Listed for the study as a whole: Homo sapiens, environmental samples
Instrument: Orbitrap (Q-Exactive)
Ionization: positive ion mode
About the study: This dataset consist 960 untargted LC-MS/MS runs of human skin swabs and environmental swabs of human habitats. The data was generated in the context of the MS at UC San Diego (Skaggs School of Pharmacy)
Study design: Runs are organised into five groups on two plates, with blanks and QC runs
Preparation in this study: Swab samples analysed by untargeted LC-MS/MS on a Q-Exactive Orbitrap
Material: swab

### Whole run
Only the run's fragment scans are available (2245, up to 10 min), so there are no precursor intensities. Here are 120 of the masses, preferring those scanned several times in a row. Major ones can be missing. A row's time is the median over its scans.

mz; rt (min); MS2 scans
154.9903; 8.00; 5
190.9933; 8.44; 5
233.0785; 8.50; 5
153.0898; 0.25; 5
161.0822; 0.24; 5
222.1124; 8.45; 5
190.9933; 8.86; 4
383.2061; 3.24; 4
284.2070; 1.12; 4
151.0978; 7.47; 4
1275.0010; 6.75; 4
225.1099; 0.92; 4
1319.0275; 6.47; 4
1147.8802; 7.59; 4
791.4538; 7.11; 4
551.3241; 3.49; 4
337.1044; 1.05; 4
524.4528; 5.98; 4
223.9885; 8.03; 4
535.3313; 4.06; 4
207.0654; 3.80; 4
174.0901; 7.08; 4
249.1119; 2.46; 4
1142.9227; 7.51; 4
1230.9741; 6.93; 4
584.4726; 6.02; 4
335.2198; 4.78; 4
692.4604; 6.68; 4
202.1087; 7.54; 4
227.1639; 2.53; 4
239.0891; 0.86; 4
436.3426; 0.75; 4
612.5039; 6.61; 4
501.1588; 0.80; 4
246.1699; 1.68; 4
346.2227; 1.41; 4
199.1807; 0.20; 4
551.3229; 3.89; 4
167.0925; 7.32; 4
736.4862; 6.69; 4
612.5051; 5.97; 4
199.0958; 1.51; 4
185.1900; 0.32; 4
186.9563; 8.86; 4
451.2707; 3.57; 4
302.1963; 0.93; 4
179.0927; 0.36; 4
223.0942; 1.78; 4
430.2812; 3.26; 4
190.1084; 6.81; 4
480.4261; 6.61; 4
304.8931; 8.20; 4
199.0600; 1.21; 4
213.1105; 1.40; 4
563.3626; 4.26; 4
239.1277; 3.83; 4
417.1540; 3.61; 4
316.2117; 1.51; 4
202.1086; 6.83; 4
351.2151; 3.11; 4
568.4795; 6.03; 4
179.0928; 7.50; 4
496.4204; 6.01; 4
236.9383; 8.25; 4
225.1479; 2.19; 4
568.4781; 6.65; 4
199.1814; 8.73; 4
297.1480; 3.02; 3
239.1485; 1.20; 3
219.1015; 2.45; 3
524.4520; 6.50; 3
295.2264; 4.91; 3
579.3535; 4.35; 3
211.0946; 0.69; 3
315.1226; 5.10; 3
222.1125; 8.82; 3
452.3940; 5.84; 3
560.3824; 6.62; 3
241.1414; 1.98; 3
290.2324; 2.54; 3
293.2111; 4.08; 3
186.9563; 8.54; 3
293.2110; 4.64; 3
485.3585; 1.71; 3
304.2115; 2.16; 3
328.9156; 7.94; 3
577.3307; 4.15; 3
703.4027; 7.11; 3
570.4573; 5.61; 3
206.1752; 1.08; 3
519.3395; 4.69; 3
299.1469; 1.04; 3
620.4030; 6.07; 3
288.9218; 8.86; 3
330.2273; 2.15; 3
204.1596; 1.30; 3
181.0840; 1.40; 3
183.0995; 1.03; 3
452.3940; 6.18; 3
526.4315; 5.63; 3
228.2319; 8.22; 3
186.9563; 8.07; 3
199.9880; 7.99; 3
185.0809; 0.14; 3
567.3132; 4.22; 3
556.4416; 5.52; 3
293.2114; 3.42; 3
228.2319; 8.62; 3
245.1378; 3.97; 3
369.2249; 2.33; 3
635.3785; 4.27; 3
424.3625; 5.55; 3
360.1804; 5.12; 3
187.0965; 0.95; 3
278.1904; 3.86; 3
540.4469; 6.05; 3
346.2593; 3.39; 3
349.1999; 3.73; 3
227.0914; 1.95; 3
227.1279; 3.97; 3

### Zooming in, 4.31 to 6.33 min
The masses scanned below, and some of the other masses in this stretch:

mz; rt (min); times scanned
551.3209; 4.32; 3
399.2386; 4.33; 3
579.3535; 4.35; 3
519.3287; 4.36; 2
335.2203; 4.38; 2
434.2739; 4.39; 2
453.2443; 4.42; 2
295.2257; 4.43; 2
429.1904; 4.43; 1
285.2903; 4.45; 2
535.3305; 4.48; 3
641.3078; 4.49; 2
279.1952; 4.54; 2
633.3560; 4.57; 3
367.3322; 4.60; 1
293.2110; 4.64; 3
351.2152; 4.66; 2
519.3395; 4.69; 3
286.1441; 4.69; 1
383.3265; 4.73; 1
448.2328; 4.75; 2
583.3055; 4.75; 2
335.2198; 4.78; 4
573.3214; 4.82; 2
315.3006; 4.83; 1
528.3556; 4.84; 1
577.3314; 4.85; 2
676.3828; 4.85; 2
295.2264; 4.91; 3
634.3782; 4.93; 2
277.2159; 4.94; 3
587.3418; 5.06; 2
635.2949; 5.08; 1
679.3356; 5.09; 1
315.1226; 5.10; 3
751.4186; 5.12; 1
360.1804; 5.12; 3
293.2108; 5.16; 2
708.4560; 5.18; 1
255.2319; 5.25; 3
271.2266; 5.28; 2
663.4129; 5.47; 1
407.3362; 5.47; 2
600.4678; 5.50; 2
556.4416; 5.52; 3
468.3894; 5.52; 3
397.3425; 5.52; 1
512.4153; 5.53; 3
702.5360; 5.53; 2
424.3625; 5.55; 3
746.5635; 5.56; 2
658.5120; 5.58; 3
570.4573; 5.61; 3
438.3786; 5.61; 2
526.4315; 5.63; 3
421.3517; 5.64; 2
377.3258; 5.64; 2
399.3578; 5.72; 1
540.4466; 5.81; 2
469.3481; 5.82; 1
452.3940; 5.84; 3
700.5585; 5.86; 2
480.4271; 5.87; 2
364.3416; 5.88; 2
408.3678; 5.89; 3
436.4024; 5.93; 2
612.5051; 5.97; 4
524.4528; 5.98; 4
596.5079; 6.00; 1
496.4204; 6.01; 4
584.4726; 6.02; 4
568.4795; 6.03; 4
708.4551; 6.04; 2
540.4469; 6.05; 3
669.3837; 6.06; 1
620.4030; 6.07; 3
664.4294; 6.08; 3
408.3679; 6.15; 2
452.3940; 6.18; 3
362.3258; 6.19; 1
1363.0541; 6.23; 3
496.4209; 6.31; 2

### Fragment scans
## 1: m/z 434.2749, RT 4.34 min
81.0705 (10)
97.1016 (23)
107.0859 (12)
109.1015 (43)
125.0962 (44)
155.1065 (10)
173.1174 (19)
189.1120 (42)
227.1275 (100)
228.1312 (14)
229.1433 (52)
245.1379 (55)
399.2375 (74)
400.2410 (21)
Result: Ion C21H40NO8+, likely [M+NH4]+ of C21H36O8; structure open.

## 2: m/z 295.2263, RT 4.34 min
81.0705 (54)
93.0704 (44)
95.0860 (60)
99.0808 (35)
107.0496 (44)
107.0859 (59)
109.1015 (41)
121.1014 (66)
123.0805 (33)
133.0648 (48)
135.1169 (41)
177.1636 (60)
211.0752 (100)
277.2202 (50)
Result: Peaks explained: 177.1636 C13H21+, 121.1014 C9H13+, 95.0860 C7H11+. Ion C18H31O3+, likely [M+H]+ of C18H30O3; structure open.

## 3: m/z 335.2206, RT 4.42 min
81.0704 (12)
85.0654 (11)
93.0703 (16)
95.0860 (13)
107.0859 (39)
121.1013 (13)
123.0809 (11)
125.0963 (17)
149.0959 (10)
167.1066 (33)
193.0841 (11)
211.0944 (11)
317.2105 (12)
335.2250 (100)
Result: Peaks explained: 167.1066 C10H15O2+, 107.0859 C8H11+, 93.0703 C7H9+. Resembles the [M+H-H2O]+ spectrum of FA 18:3;O2 (m/z 293.2111); the precursor differs by +C2H2O. Ion formula C20H31O4+. The scaffold is a hypothesis.

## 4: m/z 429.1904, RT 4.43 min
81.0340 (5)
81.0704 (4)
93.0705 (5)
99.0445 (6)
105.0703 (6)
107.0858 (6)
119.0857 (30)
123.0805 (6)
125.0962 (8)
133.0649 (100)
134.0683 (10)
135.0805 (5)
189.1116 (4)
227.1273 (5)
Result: Composition C24H29O7+; not identified further.

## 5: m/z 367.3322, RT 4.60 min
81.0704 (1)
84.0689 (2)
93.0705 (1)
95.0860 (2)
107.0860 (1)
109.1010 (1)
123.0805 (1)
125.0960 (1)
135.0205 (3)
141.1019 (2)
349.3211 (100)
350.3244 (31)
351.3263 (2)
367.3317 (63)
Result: Ion C22H43N2O2+, likely [M+H]+ of C22H42N2O2; structure open.
Structure candidates for C22H42N2O2 [M+H]+, most likely first:
- 12-hydroxy-N-pyrrolidin-1-yloctadec-9-enamide, CCCCCCC(O)CC=CCCCCCCCC(=O)NN1CCCC1 14%
- CCCCCCC(O)CC=CCCCCCCCC1=NCCN1CCO (in silico) 5%
- CCCCCCC(O)CC=CCCCCCCCC(=O)N1CCNCC1 (in silico) 3%
- none of these 78%

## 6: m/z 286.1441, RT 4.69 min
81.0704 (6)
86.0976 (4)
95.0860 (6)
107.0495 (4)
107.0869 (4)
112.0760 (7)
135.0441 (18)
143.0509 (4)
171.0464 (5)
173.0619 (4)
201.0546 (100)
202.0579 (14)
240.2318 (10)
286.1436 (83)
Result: Composition C17H20NO3+; not identified further. Class: Benzodioxoles.

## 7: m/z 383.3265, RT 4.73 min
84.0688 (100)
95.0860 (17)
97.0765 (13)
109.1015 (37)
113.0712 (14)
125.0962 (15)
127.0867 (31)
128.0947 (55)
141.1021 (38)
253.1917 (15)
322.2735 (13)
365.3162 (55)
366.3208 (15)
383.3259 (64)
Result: Ion formula probably C22H43N2O3+.

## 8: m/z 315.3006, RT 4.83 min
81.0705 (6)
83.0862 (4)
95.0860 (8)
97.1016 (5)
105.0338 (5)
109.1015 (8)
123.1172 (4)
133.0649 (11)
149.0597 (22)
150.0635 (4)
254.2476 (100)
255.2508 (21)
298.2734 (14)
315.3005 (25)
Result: Peaks explained: 298.2734 C18H36NO2+, 254.2476 C16H32NO+, 95.0860 C7H11+. Ion C18H39N2O2+, likely [M+H]+ of C18H38N2O2; structure open.

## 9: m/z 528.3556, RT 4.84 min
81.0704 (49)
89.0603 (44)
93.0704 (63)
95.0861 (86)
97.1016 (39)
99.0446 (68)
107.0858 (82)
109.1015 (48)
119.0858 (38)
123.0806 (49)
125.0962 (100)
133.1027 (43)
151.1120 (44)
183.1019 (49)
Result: Ion formula probably C28H50NO8+.

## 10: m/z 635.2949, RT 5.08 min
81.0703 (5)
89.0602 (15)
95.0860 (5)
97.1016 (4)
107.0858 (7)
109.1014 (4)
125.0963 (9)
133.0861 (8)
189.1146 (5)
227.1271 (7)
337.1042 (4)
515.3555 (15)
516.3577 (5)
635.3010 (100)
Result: By mass alone: 133.0861 C6H13O3+, 107.0858 C8H11+, 95.0860 C7H11+, 89.0602 C4H9O2+, 81.0703 C6H9+.

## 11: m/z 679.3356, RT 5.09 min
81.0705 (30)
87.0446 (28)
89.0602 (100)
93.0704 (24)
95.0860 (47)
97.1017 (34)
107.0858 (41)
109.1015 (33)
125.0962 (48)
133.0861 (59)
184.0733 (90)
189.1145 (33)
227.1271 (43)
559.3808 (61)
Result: By mass alone: 133.0861 C6H13O3+, 107.0858 C8H11+, 97.1017 C7H13+, 95.0860 C7H11+, 89.0602 C4H9O2+.

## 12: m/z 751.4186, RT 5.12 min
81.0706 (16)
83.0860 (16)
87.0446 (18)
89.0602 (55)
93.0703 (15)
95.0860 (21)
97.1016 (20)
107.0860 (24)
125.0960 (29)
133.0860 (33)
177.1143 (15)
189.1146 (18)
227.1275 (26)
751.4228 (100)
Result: By mass alone: 133.0860 C6H13O3+, 107.0860 C8H11+, 97.1016 C7H13+, 95.0860 C7H11+, 89.0602 C4H9O2+.

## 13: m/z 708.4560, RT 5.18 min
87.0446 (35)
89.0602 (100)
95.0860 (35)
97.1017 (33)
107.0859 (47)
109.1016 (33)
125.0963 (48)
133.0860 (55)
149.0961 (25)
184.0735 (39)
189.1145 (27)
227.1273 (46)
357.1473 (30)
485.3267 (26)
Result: By mass alone: 133.0860 C6H13O3+, 107.0859 C8H11+, 95.0860 C7H11+, 89.0602 C4H9O2+, 87.0446 C4H7O2+.

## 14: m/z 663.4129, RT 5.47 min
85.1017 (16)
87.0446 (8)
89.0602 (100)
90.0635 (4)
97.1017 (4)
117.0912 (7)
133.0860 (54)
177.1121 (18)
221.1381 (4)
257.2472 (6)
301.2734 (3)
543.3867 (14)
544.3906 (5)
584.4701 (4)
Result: Ion formula probably C30H63O15+. This scan alone may not settle the call.

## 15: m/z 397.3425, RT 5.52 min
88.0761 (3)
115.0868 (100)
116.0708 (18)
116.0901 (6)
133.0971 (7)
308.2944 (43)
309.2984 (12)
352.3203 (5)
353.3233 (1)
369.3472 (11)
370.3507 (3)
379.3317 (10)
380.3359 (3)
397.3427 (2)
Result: Ion C23H45N2O3+, likely [M+H]+ of C23H44N2O3; structure open. Class: Fatty Acyls.

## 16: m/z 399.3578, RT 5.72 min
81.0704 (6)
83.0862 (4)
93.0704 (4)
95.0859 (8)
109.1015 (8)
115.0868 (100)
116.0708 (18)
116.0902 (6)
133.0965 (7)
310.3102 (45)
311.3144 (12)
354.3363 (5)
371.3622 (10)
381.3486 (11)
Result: Ion C23H47N2O3+, likely [M+H]+ of C23H46N2O3; structure open.

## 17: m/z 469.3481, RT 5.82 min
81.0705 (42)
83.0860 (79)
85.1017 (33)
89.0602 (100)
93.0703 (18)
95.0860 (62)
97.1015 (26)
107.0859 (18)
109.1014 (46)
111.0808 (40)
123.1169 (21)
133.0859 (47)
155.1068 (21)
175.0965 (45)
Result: By mass alone: 133.0859 C6H13O3+, 109.1014 C8H13+, 95.0860 C7H11+, 89.0602 C4H9O2+, 83.0860 C6H11+.

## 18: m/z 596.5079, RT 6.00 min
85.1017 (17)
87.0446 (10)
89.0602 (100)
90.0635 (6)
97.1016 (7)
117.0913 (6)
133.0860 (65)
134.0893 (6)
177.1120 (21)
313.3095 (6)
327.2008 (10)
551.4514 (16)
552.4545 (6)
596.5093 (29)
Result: Assigned product ions: 551.4514 C30H63O8+, 327.2008 C14H31O8+, 87.0446 C4H7O2+, 85.1017 C6H13+. Tentatively CCCCCCCCCCCCCCCCCCOCCOCCOCCOCCOCCOCCOCCO or a related isomer (C32H66O8, [M+NH4]+). Class: Organooxygen compounds.

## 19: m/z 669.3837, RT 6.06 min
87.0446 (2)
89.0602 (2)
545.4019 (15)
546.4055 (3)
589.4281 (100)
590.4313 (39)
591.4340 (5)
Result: Assigned product ions: 589.4281 C30H62NaO9+, 545.4019 C28H58NaO8+. Tentatively CCCCCCCCCCCCCCOCCOCCOCCOCCOCCOCCOCCOCCOS(=O)(=O)O or a related isomer (C30H62O12S, [M+Na]+).

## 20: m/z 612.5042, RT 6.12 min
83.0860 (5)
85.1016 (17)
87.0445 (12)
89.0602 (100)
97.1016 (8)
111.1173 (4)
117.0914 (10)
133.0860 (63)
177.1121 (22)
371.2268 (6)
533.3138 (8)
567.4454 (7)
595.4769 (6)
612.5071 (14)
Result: Tentatively CCCCCCCCCCCCCCCCOCCOCCOCCOCCOCCOCCOCCOCCO or a related isomer (C32H66O9, [M+NH4]+). Class: Organooxygen compounds.

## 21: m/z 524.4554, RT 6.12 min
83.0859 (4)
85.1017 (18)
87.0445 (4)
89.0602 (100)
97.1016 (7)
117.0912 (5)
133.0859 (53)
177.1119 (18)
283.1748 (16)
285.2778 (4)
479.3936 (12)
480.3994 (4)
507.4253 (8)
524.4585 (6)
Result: By mass alone: 133.0859 C6H13O3+, 117.0912 C6H13O2+, 97.1016 C7H13+, 89.0602 C4H9O2+, 85.1017 C6H13+.

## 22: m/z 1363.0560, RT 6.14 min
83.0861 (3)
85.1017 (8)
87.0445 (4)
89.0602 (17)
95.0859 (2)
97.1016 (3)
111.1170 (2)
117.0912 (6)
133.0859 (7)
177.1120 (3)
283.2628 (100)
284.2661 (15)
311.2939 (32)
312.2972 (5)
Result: By mass alone: 133.0859 C6H13O3+, 117.0912 C6H13O2+, 89.0602 C4H9O2+, 85.1017 C6H13+.

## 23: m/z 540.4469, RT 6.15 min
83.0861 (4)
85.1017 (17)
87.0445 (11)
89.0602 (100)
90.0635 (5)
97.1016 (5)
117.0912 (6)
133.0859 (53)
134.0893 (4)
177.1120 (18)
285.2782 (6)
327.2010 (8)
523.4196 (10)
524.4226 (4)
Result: Tentatively CCCCCCCCCCCCCCOCCOCCOCCOCCOCCOCCOCCO or a related isomer (C28H58O8, [M+NH4]+). Class: Organooxygen compounds.

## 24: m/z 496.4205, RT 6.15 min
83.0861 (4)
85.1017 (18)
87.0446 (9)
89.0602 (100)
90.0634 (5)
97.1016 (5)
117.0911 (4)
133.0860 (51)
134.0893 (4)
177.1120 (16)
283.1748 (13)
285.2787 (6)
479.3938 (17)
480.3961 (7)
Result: Tentatively 3,6,9,12,15,18-Hexaoxadotriacontan-1-ol, CCCCCCCCCCCCCCOCCOCCOCCOCCOCCOCCO or a related isomer (C26H54O7, [M+NH4]+). Class: Organooxygen compounds.

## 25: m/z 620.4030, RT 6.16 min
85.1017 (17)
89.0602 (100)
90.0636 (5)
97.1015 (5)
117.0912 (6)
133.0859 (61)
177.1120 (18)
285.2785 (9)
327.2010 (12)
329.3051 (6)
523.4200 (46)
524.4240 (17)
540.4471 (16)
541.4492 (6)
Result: [M+NH4]+ of C28H58O11S; probably CCCCCCCCCCCCCCOCCOCCOCCOCCOCCOCCOCCOS(=O)(=O)O or a near isomer. Class: Organic sulfuric acids and derivatives.

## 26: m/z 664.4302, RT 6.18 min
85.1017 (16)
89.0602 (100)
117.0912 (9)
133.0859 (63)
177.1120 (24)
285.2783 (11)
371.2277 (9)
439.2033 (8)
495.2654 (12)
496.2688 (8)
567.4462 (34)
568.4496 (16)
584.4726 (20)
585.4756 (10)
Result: Elutes with scan 19, and the two masses fit one molecule, C30H62O12S, as [M+Na]+ there and [M+NH4]+ here. The ion is then C30H66NO12S+.
Structure candidates for C30H62O12S [M+NH4]+, most likely first:
- CCCCCCCCCCCCCCOCCOCCOCCOCCOCCOCCOCCOCCOS(=O)(=O)O 50%
- none of these 50%

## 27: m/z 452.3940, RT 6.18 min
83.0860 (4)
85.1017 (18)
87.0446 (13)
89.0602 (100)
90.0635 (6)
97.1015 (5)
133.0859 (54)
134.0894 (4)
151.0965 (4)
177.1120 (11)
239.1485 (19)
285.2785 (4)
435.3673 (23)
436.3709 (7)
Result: Peaks explained: 435.3673 C24H51O6+, 239.1485 C10H23O6+, 85.1017 C6H13+. Tentatively CCCCCCCCCCCCCCOCCOCCOCCOCCOCCO or a related isomer (C24H50O6, [M+NH4]+). Class: Organooxygen compounds.

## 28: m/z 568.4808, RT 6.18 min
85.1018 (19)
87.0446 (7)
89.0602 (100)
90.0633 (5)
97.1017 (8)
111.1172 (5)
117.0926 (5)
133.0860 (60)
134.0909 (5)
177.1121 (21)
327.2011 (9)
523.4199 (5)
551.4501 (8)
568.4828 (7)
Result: Peaks explained: 523.4199 C28H59O8+, 327.2011 C14H31O8+, 111.1172 C8H15+, 97.1017 C7H13+, 87.0446 C4H7O2+, 85.1018 C6H13+. Tentatively CCCCCCCCCCCCCCCCOCCOCCOCCOCCOCCOCCOCCO or a related isomer (C30H62O8, [M+NH4]+). Class: Organooxygen compounds.

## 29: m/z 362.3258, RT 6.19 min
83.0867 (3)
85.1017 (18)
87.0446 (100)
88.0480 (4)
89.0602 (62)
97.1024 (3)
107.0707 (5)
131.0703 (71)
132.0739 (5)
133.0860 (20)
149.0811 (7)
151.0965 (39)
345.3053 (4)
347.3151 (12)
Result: Peaks explained: 151.0965 C6H15O4+, 131.0703 C6H11O3+, 87.0446 C4H7O2+, 85.1017 C6H13+. Ion C20H44NO4+, likely [M+NH4]+ of C20H40O4; structure open.
Structure candidates for C20H40O4 [M+NH4]+, most likely first:
- CCCCCCCCCCCCCCOCCOCCOC(C)=O (in silico) 12%
- none of these 88%

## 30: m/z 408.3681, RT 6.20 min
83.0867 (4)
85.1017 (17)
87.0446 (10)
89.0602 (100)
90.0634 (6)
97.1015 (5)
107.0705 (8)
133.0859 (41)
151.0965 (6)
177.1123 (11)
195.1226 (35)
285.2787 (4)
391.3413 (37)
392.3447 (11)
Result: Assigned ions: 391.3413 C22H47O5+, 195.1226 C8H19O5+. Tentatively 2-[2-[2-(2-tetradecoxyethoxy)ethoxy]ethoxy]ethanol, CCCCCCCCCCCCCCOCCOCCOCCOCCO or a related isomer (C22H46O5, [M+NH4]+). Class: Organooxygen compounds.

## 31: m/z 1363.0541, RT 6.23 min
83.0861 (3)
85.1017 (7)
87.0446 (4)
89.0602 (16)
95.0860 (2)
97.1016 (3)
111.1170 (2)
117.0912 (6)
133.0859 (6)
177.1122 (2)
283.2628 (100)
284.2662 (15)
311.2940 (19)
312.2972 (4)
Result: By mass alone: 133.0859 C6H13O3+, 117.0912 C6H13O2+, 89.0602 C4H9O2+, 85.1017 C6H13+.

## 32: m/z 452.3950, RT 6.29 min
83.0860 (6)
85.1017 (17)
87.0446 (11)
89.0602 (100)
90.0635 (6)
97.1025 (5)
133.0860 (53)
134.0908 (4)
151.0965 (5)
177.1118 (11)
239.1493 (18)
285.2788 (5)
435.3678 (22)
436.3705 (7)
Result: Tentatively CCCCCCCCCCCCCCOCCOCCOCCOCCOCCO or a related isomer (C24H50O6, [M+NH4]+). Class: Organooxygen compounds.

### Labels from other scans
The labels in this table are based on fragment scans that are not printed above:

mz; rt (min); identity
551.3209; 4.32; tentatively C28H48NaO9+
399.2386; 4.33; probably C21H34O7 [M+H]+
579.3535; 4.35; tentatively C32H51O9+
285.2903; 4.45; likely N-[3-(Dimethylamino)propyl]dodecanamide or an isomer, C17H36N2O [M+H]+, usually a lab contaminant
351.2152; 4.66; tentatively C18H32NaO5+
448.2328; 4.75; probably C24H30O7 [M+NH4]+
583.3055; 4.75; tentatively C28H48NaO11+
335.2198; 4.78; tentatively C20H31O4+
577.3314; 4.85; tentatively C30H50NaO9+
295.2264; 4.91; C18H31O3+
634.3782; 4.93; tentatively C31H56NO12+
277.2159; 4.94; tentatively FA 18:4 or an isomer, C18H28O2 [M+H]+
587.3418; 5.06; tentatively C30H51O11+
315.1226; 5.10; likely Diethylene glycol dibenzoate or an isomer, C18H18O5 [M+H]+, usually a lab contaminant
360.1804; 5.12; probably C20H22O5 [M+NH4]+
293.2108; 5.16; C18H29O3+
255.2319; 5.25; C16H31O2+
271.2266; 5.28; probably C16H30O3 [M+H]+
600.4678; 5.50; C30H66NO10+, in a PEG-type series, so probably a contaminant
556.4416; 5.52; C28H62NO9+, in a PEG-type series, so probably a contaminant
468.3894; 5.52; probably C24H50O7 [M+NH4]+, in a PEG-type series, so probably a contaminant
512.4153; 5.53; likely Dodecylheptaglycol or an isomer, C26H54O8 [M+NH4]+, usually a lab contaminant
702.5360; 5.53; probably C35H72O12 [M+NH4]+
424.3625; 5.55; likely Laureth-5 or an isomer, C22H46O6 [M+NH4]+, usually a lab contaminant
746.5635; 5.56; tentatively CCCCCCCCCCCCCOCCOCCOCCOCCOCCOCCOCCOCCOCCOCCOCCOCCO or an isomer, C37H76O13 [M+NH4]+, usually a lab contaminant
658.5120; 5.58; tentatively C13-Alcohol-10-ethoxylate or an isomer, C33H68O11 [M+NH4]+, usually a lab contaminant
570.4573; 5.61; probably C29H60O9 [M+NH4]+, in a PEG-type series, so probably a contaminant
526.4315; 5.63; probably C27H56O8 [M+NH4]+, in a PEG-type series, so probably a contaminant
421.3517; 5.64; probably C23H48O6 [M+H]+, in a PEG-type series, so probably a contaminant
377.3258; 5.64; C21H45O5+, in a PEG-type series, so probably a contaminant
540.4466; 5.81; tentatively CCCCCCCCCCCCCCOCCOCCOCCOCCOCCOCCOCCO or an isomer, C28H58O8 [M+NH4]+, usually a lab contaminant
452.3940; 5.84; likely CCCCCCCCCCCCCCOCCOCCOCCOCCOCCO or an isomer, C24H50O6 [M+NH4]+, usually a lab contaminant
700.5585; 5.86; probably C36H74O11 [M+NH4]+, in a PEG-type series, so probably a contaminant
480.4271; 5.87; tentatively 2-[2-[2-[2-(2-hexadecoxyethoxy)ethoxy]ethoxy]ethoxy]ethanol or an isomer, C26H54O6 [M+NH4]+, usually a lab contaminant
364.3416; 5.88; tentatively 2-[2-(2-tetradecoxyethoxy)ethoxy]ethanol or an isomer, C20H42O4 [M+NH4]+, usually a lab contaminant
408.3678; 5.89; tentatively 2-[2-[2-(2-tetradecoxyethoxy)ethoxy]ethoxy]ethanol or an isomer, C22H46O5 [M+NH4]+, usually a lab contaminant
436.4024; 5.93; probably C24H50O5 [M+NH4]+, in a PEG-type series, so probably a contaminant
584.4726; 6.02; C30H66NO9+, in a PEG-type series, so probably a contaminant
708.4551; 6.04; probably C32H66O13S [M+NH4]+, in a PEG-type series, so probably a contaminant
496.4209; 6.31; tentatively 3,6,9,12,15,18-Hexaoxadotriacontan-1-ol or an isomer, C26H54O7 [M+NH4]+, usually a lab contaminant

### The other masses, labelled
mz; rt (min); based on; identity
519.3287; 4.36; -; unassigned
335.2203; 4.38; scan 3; C20H31O4+
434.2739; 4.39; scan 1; probably C21H36O8 [M+NH4]+
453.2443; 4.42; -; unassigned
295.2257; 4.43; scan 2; probably C18H30O3 [M+H]+
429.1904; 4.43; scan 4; C24H29O7+
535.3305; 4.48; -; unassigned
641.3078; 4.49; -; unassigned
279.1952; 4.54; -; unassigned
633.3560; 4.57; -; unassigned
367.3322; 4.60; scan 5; probably C22H42N2O2 [M+H]+
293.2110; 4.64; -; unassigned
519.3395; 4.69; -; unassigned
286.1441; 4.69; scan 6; C17H20NO3+
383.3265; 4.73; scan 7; tentatively C22H43N2O3+
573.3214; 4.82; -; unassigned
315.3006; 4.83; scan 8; probably C18H38N2O2 [M+H]+
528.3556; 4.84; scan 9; tentatively C28H50NO8+
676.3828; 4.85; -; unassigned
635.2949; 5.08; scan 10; unassigned
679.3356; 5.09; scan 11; unassigned
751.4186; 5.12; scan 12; unassigned
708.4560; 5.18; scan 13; unassigned
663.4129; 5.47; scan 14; tentatively C30H63O15+
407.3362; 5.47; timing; probably [M+H]+ of the molecule that gives 424.3625 (likely Laureth-5 or an isomer), usually a lab contaminant
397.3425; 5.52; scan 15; probably C23H44N2O3 [M+H]+
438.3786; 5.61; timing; probably [M+NH4]+ of the molecule that gives 421.3517 (C23H48O6), in a PEG-type series, so probably a contaminant
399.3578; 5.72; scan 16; probably C23H46N2O3 [M+H]+
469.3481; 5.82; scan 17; unassigned
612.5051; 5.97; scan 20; tentatively CCCCCCCCCCCCCCCCOCCOCCOCCOCCOCCOCCOCCOCCO or an isomer, C32H66O9 [M+NH4]+, usually a lab contaminant
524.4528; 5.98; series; likely a PEG-type polymer or detergent, one of a series with steps of C2H4O
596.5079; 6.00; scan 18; tentatively CCCCCCCCCCCCCCCCCCOCCOCCOCCOCCOCCOCCOCCO or an isomer, C32H66O8 [M+NH4]+, usually a lab contaminant
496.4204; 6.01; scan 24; tentatively 3,6,9,12,15,18-Hexaoxadotriacontan-1-ol or an isomer, C26H54O7 [M+NH4]+, usually a lab contaminant
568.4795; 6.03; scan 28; tentatively CCCCCCCCCCCCCCCCOCCOCCOCCOCCOCCOCCOCCO or an isomer, C30H62O8 [M+NH4]+, usually a lab contaminant
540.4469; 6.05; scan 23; tentatively CCCCCCCCCCCCCCOCCOCCOCCOCCOCCOCCOCCO or an isomer, C28H58O8 [M+NH4]+, usually a lab contaminant
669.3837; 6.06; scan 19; tentatively CCCCCCCCCCCCCCOCCOCCOCCOCCOCCOCCOCCOCCOS(=O)(=O)O or an isomer, C30H62O12S [M+Na]+, usually a lab contaminant
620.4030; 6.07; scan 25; likely CCCCCCCCCCCCCCOCCOCCOCCOCCOCCOCCOCCOS(=O)(=O)O or an isomer, C28H58O11S [M+NH4]+, usually a lab contaminant
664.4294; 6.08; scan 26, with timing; probably [M+NH4]+ of the molecule that gives 669.3837 (C30H62O12S), usually a lab contaminant
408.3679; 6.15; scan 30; tentatively 2-[2-[2-(2-tetradecoxyethoxy)ethoxy]ethoxy]ethanol or an isomer, C22H46O5 [M+NH4]+, usually a lab contaminant
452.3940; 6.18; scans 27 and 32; tentatively CCCCCCCCCCCCCCOCCOCCOCCOCCOCCO or an isomer, C24H50O6 [M+NH4]+, usually a lab contaminant
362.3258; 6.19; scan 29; probably C20H40O4 [M+NH4]+
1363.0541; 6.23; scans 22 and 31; unassigned

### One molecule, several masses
- At 5.55 min, 2 masses probably come from one molecule, likely Laureth-5 or an isomer (C22H46O6), usually a lab contaminant: 424.3625 [M+NH4]+ and 407.3362 [M+H]+.
- At 5.64 min, 2 masses probably come from one molecule, C23H48O6, in a PEG-type series, so probably a contaminant: 421.3517 [M+H]+ and 438.3786 [M+NH4]+.
- At 6.06 min, 2 masses probably come from one molecule, tentatively CCCCCCCCCCCCCCOCCOCCOCCOCCOCCOCCOCCOCCOS(=O)(=O)O or an isomer (C30H62O12S), usually a lab contaminant: 669.3837 [M+Na]+ and 664.4294 [M+NH4]+.